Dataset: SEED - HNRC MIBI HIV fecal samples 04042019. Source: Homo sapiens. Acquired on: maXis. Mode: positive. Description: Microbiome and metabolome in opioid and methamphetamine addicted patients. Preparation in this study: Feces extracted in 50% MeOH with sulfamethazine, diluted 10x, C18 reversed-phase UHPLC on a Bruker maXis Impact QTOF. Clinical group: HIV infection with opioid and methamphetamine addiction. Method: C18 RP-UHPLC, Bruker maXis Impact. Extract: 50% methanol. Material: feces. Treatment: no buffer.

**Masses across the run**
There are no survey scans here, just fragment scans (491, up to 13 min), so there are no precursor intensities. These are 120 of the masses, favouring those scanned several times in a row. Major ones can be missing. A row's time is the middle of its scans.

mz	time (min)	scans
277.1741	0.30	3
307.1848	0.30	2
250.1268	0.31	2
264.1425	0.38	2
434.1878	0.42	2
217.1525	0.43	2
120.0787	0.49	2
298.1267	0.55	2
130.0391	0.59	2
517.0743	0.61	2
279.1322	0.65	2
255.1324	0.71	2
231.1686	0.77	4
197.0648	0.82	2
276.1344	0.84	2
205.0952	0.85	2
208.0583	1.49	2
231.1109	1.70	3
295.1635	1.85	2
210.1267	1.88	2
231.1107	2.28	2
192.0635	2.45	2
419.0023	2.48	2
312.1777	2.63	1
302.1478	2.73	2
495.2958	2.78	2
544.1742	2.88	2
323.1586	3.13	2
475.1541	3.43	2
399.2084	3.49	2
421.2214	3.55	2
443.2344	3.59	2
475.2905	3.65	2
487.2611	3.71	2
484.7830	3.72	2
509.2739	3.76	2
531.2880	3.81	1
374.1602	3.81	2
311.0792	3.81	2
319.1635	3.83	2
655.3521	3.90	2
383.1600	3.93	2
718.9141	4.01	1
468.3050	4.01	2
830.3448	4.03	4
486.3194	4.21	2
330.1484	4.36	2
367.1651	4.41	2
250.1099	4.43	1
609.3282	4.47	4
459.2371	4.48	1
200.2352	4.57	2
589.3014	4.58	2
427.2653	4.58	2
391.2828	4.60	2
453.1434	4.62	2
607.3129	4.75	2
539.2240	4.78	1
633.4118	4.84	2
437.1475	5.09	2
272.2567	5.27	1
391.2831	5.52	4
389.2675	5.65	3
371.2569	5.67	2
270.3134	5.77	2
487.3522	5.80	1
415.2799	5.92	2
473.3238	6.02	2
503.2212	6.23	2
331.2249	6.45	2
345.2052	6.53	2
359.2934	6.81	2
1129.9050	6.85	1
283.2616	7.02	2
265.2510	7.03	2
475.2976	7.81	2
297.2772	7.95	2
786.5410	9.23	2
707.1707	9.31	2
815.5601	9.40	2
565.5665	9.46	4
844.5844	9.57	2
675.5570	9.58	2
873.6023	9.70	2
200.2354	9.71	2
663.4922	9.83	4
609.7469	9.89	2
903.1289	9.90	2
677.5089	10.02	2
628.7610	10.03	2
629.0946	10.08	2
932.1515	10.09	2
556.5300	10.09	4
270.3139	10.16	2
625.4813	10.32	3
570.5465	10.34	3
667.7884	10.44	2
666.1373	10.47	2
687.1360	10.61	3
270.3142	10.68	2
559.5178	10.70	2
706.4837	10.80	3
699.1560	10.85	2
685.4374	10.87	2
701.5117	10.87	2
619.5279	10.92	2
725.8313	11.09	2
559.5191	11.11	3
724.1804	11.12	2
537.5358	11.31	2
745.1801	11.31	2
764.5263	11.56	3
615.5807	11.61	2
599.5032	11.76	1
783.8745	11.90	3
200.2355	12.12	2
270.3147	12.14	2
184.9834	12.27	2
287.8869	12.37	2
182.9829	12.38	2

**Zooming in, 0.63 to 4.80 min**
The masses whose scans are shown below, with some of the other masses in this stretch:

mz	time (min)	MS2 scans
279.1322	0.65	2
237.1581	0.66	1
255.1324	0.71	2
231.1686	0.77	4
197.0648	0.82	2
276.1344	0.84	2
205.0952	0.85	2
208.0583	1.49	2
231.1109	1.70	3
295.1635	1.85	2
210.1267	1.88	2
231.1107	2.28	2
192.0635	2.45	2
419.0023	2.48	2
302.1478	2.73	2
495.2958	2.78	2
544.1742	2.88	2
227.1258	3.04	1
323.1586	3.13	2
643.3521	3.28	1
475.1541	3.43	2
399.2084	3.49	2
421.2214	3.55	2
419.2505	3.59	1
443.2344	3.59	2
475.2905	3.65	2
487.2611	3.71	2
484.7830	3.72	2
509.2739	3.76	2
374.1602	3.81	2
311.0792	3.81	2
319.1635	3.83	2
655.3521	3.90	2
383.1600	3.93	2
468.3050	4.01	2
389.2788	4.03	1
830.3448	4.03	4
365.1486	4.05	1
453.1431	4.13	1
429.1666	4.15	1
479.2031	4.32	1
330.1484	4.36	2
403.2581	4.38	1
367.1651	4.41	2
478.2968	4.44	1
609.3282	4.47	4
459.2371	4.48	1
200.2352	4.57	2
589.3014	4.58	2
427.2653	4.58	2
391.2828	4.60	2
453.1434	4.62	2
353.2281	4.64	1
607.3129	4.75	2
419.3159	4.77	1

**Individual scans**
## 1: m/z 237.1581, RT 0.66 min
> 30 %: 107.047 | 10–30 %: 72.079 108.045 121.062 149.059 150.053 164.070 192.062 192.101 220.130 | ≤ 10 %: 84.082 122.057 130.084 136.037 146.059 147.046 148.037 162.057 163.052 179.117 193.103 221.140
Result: Ion formula probably C13H21N2O2+. Confidence 0.76.
Candidates for C13H20N2O2 [M+H]+, with the chance of each:
N-(4-aminobutyl)-3-(4-hydroxyphenyl)propanimidic acid, NCCCCNC(=O)CCc1ccc(O)cc1, p=0.10
CCC(c1cccc(O)c1)C(C)CN(C)N=O, p=0.05
other, p=0.85
Fragment ions:
72.079: C4H10N+
107.047: C7H7O+
122.057: C7H8NO+
130.084: C6H12NO2+
136.037: C7H6NO2+
149.059: C9H9O2+ (loss of C4H12N2)
150.053: C8H8NO2+ (loss of C5H13N)
164.070: C9H10NO2+ (loss of C4H11N)
179.117: C10H15N2O+ (loss of C3H6O)
192.101: C11H14NO2+ (loss of C2H7N)
220.130: C13H18NO2+ (loss of NH3)

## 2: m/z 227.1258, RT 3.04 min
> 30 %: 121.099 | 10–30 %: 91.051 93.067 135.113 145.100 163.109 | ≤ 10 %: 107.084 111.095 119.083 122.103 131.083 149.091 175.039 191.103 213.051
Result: Composition C12H19O4+; not identified further. A better scan would help confirm this. Confidence 0.97.
Candidates for C12H18O4 [M+H]+, with the chance of each:
12-hydroxyjasmonic acid, O=C(O)CC1CCC(=O)C1CC=CCCO, p=0.13
5-[4-(5-oxooxolan-2-yl)butyl]oxolan-2-one, O=C1CCC(CCCCC2CCC(=O)O2)O1, p=0.12
other, p=0.75
Fragment ions:
107.084: C8H11+
121.099: C9H13+
131.083: C10H11+
145.100: C11H13+
163.109: C11H15O+ (loss of CH2O2 + H2O)

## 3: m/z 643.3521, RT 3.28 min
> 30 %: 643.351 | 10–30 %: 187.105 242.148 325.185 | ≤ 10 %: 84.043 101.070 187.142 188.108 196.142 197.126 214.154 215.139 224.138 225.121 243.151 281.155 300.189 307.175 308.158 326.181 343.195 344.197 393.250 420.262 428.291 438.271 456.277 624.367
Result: Fragments with one fitting formula: 101.070 C4H9N2O+.

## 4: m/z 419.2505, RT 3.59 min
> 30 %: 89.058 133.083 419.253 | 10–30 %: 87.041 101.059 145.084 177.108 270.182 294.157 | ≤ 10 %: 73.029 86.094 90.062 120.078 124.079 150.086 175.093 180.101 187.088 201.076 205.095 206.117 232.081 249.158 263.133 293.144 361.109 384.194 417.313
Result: Fragments with one fitting formula: 89.058 C4H9O2+, 86.094 C5H12N+, 73.029 C3H5O2+.

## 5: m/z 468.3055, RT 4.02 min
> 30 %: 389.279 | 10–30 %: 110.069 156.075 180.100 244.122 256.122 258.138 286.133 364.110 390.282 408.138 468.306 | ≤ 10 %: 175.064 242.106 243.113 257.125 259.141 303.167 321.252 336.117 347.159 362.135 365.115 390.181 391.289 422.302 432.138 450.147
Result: Ion formula probably C24H42N3O6+. A better scan would help confirm this. Confidence 0.78.
Fragment ions:
110.069: C5H8N3+
156.075: C6H10N3O2+
180.100: C10H14NO2+
321.252: C19H33N2O2+
389.279: C23H37N2O3+ (loss of CH5NO3)
468.306: C24H42N3O6+ precursor

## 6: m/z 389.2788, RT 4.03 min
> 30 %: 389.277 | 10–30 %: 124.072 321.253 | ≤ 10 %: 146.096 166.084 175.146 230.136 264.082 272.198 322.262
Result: Ion formula probably C23H37N2O3+. A better scan would help confirm this.

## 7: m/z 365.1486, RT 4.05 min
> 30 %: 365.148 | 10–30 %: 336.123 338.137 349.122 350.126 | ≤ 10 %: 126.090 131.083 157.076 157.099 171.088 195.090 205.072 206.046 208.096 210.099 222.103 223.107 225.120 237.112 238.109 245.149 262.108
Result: Ion C22H17N6+, likely [M+H]+ of C22H16N6; structure open. A better scan would help confirm this. Confidence 0.70.
Candidates for C22H16N6 [M+H]+, with the chance of each:
Cc1cc(C=CC#N)cc2c1Nc1nc(Nc3ccc(C#N)cc3)ncc1C2, p=0.32
other, p=0.68
Fragment ions:
131.083: C10H11+
171.088: C11H11N2+
195.090: C13H11N2+
210.099: C13H12N3+
237.112: C14H13N4+
262.108: C15H12N5+
336.123: C21H14N5+ (loss of CH3N)
338.137: C21H16N5+ (loss of HCN)
365.148: C22H17N6+ precursor

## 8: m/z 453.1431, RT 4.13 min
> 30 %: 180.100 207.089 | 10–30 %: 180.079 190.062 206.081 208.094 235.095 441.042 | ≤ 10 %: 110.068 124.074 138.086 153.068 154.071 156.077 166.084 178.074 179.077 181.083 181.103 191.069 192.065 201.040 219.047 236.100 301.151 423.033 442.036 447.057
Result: Ion C22H22ClN6O3+, likely [M+H]+ of C22H21ClN6O3; structure open. Confidence 0.88.
Candidates for C22H21ClN6O3 [M+H]+, with the chance of each:
CC(O)CCc1nc(Cl)c(C(=O)O)n1Cc1ccc(-c2ccccc2-c2nn[nH]n2)cc1 (in silico), p=0.09
CCCC(O)c1nc(Cl)c(C(=O)O)n1Cc1ccc(-c2ccccc2-c2nn[nH]n2)cc1 (in silico), p=0.03
other, p=0.88
Fragment ions:
124.074: C7H10NO+
153.068: C12H9+
180.079: C13H10N+
190.062: C14H8N+
207.089: C14H11N2+
219.047: C9H7N4O3+

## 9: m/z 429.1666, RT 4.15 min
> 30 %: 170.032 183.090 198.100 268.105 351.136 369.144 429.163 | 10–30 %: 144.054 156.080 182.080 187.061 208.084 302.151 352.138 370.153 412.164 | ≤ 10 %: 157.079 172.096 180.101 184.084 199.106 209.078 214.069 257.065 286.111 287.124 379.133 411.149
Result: Reads as calcium adduct ion (CaC18H31NO8+). Confidence 0.54.

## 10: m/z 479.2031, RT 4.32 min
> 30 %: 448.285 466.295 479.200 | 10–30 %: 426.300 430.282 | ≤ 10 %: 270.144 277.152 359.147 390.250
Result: Ion formula probably C28H32ClN2O3+. A better scan would help confirm this. Some main peaks are unassigned, so the spectrum may be mixed.

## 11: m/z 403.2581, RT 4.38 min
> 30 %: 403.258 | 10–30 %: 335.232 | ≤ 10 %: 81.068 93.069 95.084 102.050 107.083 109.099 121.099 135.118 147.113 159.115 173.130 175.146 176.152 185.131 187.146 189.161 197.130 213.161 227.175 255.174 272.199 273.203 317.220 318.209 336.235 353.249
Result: [M+H]+ of C23H34N2O4, probably Mandelicacidbenzylester, CC(C)(NC(=O)C1CCC2C3CCC4NC(=O)C=CC4(C)C3CCC12C)C(=O)O. Confidence 0.74.
Candidates for C23H34N2O4 [M+H]+, with the chance of each:
Mandelicacidbenzylester, CC(C)(NC(=O)C1CCC2C3CCC4NC(=O)C=CC4(C)C3CCC12C)C(=O)O, p=0.74
other, p=0.26
Fragment ions:
81.068: C6H9+
93.069: C7H9+
95.084: C7H11+
109.099: C8H13+
121.099: C9H13+
159.115: C12H15+
173.130: C13H17+
175.146: C13H19+
185.131: C14H17+
187.146: C14H19+
189.161: C14H21+
197.130: C15H17+
213.161: C16H21+
227.175: C17H23+
272.199: C18H26NO+ from *C1CCC2C3CCC4NC(=O)C=CC4(C)C3CCC12C
317.220: C19H29N2O2+ from *NC(=O)C1CCC2C3CCC4NC(=O)C=CC4(C)C3CCC12C
335.232: C19H31N2O3+ (loss of C4H4O)
403.258: C23H35N2O4+ precursor

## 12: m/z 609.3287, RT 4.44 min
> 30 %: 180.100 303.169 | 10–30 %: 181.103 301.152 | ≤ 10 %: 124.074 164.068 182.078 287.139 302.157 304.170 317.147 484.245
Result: Ion C33H45N4O7+, likely [M+H]+ of C33H44N4O7; structure open. Confidence 0.87. Class: Tetrapyrroles and derivatives.
Fragment ions:
124.074: C7H10NO+
180.100: C10H14NO2+
182.078: C9H12NO3+
301.152: C17H21N2O3+
484.245: C31H34NO4+

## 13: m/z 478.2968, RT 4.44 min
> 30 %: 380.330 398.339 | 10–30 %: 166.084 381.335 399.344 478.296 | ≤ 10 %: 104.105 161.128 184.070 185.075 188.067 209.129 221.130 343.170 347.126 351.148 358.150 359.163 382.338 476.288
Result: Ion formula probably C27H44NO4S+.

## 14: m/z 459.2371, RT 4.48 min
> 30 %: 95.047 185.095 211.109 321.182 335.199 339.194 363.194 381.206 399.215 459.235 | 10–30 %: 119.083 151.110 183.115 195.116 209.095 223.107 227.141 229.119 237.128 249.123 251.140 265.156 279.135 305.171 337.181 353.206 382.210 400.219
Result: Ion formula probably C26H35O7+. Confidence 0.88.
Fragment ions:
95.047: C6H7O+
119.083: C9H11+
151.110: C10H15O+
183.115: C14H15+
185.095: C13H13O+
195.116: C15H15+
209.095: C15H13O+
211.109: C15H15O+
223.107: C16H15O+
227.141: C16H19O+
229.119: C15H17O2+
249.123: C18H17O+
251.140: C18H19O+
265.156: C19H21O+
279.135: C19H19O2+
305.171: C18H25O4+
321.182: C22H25O2+
335.199: C23H27O2+
339.194: C22H27O3+
353.206: C23H29O3+
363.194: C24H27O3+
399.215: C24H31O5+ (loss of C2H4O2)
459.235: C26H35O7+ precursor

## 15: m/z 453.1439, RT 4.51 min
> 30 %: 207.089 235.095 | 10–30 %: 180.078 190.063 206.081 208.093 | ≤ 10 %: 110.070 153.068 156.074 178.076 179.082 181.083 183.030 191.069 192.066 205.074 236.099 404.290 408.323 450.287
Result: Ion C22H22ClN6O3+, likely [M+H]+ of C22H21ClN6O3; structure open. A better scan would help confirm this. Confidence 0.85.
Fragment ions:
153.068: C12H9+
180.078: C13H10N+
190.063: C14H8N+
205.074: C14H9N2+
207.089: C14H11N2+

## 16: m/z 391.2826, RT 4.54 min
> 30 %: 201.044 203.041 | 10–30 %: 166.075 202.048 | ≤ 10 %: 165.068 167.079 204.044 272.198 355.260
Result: Composition C24H39O4+; not identified further. A better scan would help confirm this. Some main peaks are unassigned, so the spectrum may be mixed.

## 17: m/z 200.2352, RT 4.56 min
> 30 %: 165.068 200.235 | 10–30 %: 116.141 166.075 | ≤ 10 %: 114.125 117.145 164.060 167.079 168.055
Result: Composition C13H30N+; not identified further. A better scan would help confirm this.

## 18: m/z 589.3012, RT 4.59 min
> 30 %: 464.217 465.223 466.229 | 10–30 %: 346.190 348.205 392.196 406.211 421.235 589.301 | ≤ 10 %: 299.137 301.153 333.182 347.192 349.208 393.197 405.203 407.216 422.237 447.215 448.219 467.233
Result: Ion C33H41N4O6+, likely [M+H]+ of C33H40N4O6; structure open. Confidence 0.87. Class: Tetrapyrroles and derivatives.
Candidates for C33H40N4O6 [M+H]+, with the chance of each:
CC=C1C(=CC2=NC(=Cc3[nH]c(CC4NC(=O)C(CC)=C4C)c(C)c3CCC(=O)O)C(CCC(=O)O)=C2C)NC(=O)C1C (in silico), p=0.13
other, p=0.87
Fragment ions:
299.137: C17H19N2O3+
333.182: C23H25O2+
346.190: C22H24N3O+
348.205: C22H26N3O+
392.196: C28H26NO+
405.203: C26H29O4+
464.217: C31H30NO3+
465.223: C28H33O6+
589.301: C33H41N4O6+ precursor

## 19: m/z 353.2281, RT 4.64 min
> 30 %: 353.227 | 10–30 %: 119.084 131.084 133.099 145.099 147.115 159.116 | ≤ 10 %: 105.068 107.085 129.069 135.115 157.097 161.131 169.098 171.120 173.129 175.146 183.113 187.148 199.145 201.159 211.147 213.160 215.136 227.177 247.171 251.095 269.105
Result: Ion formula probably C18H34NaO5+. A better scan would help confirm this. Confidence 0.74.
Fragment ions:
105.068: C8H9+
107.085: C8H11+
119.084: C9H11+
129.069: C10H9+
131.084: C10H11+
133.099: C10H13+
135.115: C10H15+
145.099: C11H13+
147.115: C11H15+
159.116: C12H15+
161.131: C12H17+
169.098: C13H13+
175.146: C13H19+
199.145: C15H19+
211.147: C16H19+
213.160: C16H21+
227.177: C17H23+
353.227: C18H34NaO5+ precursor

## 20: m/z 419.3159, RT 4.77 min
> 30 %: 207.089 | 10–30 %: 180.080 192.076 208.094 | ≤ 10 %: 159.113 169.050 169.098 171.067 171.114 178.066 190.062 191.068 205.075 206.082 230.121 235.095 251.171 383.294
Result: Ion formula probably C26H43O4+. A better scan would help confirm this. Some main peaks are unassigned, so the spectrum may be mixed.

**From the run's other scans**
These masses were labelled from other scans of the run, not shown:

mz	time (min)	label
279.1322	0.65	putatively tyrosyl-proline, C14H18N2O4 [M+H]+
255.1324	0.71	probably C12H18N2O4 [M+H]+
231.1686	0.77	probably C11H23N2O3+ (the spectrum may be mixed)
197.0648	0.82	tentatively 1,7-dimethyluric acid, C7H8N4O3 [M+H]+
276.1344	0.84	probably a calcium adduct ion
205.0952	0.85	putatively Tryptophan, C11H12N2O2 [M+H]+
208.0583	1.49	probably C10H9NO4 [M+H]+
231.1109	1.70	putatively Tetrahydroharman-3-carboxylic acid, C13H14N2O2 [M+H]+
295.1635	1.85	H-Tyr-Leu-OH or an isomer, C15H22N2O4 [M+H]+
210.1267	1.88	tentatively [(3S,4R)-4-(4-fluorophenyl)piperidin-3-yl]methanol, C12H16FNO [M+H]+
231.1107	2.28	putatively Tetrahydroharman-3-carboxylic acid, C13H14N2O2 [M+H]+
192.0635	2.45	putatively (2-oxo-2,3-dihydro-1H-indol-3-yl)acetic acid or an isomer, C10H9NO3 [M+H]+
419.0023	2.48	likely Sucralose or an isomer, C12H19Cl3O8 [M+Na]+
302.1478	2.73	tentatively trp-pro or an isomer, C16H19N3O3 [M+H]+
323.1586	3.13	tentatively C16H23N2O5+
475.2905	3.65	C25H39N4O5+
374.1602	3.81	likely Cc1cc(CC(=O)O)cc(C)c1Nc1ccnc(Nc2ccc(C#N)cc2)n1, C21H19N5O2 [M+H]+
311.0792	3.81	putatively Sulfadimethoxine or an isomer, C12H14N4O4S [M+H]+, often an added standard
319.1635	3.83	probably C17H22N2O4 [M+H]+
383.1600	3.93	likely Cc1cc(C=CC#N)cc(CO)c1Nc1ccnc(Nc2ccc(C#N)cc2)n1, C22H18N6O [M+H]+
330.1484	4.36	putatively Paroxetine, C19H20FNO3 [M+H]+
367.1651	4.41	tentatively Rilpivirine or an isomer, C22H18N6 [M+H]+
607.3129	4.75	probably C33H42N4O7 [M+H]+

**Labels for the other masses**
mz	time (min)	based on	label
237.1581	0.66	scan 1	tentatively C13H21N2O2+
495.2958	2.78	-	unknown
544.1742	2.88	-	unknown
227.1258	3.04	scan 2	probably C12H19O4+
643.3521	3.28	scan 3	unknown
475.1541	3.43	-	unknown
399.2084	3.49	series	probably an ethoxylated polymer, in a series with steps of C2H4O
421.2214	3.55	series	probably an ethoxylated polymer, in a series with steps of C2H4O
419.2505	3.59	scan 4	unknown
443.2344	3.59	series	probably an ethoxylated polymer, in a series with steps of C2H4O
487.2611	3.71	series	probably an ethoxylated polymer, in a series with steps of C2H4O
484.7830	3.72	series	probably an ethoxylated polymer, in a series with steps of C2H4O
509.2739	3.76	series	probably an ethoxylated polymer, in a series with steps of C2H4O
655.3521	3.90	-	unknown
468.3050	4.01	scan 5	tentatively C24H42N3O6+
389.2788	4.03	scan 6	tentatively C23H37N2O3+
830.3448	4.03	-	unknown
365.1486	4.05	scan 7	probably C22H16N6 [M+H]+
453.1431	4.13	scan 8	probably C22H21ClN6O3 [M+H]+
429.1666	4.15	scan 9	probably a calcium adduct ion
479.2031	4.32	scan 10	tentatively C28H32ClN2O3+ (the spectrum may be mixed)
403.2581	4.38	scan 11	likely Mandelicacidbenzylester, C23H34N2O4 [M+H]+
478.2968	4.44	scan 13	tentatively C27H44NO4S+
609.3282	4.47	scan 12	probably C33H44N4O7 [M+H]+
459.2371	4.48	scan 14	tentatively C26H35O7+
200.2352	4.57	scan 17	probably C13H30N+
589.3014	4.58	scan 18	probably C33H40N4O6 [M+H]+
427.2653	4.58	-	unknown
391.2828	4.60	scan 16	probably C24H39O4+ (the spectrum may be mixed)
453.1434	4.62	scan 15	probably C22H21ClN6O3 [M+H]+
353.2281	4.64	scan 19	tentatively C18H34NaO5+
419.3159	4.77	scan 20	tentatively C26H43O4+ (the spectrum may be mixed)